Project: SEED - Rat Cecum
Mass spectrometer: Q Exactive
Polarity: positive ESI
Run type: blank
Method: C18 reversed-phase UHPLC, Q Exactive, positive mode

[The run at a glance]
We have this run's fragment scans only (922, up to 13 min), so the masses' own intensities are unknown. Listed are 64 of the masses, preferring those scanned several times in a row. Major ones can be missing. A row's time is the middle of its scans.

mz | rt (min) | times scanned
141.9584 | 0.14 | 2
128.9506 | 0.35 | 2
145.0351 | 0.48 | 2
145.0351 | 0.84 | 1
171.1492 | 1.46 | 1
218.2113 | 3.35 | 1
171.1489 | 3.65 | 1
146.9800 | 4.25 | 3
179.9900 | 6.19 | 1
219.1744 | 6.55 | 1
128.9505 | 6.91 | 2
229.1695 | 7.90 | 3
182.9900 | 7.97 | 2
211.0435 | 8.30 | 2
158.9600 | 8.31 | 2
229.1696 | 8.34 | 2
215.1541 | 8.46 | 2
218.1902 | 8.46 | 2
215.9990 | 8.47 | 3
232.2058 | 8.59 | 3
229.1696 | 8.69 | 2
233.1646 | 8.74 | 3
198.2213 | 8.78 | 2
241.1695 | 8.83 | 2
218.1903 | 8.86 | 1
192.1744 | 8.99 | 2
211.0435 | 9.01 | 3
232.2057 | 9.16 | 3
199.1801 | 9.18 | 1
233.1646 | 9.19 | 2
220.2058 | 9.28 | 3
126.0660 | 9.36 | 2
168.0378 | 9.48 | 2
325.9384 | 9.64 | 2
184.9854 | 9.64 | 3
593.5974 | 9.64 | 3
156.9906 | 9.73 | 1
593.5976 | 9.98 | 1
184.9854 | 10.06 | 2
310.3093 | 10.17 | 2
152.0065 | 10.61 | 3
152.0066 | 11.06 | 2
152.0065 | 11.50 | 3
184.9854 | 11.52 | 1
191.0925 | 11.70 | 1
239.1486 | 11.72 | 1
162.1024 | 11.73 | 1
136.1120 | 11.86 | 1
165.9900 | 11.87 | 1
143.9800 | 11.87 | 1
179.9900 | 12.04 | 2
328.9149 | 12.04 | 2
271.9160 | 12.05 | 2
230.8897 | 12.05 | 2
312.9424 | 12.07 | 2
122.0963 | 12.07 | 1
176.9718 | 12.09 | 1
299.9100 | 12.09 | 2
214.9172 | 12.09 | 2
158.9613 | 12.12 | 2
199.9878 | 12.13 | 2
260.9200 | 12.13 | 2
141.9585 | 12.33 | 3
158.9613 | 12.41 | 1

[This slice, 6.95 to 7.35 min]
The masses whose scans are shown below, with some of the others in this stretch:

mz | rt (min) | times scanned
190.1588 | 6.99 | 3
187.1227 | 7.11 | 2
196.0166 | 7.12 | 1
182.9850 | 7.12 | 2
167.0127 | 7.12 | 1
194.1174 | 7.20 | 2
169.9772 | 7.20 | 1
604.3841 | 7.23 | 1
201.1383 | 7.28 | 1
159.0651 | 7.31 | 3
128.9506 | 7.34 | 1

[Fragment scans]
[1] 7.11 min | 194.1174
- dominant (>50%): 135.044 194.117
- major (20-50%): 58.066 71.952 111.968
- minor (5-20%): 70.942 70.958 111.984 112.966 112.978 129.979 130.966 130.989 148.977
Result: C11H16NO2+; most likely C11H16NO2 as [M]+. No structure assigned.

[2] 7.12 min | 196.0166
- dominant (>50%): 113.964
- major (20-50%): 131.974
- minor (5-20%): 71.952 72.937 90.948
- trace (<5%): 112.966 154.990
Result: Likely inorganic or metal-containing ion.

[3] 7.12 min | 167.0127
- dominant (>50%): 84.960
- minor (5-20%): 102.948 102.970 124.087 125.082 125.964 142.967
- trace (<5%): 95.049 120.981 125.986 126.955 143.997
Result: Likely inorganic or metal-containing ion.

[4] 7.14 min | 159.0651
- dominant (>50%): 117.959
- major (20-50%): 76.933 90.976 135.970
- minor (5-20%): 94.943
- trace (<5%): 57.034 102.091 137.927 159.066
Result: Likely inorganic or metal-containing ion.

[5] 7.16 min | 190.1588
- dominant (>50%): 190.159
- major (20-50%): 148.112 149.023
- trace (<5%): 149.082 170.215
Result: Tentative composition C13H20N+.

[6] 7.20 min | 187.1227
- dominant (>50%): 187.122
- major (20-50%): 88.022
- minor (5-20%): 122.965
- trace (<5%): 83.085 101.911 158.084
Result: Tentative composition C12H15N2+. A better scan would help confirm this.

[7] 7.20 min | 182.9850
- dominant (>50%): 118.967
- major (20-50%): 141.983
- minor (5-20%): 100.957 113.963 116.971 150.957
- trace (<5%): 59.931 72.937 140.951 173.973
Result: Likely inorganic or metal-containing ion.

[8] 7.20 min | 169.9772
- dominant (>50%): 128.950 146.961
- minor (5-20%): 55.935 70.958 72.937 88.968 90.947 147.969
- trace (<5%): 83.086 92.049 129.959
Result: Likely inorganic or metal-containing ion.

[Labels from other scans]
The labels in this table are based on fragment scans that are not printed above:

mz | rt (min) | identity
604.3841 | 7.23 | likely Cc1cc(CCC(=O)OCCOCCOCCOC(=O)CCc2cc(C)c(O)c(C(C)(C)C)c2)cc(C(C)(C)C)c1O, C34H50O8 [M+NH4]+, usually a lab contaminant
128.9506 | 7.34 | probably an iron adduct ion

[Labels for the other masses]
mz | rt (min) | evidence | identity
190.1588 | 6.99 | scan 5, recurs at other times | tentatively C13H20N+ (perhaps background, or a peak's tail)
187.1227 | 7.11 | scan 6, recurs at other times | tentatively C12H15N2+ (perhaps background, or a peak's tail)
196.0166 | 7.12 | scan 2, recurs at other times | probably an inorganic or metal-containing ion (perhaps background, or a peak's tail)
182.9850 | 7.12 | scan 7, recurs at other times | probably an inorganic or metal-containing ion (perhaps background, or a peak's tail)
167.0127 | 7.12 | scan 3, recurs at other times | probably an inorganic or metal-containing ion (perhaps background, or a peak's tail)
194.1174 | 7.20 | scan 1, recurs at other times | probably C11H16NO2 [M]+ (perhaps background, or a peak's tail)
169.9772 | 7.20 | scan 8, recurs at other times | probably an inorganic or metal-containing ion (perhaps background, or a peak's tail)
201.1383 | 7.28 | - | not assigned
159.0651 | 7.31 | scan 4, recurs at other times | probably an inorganic or metal-containing ion (perhaps background, or a peak's tail)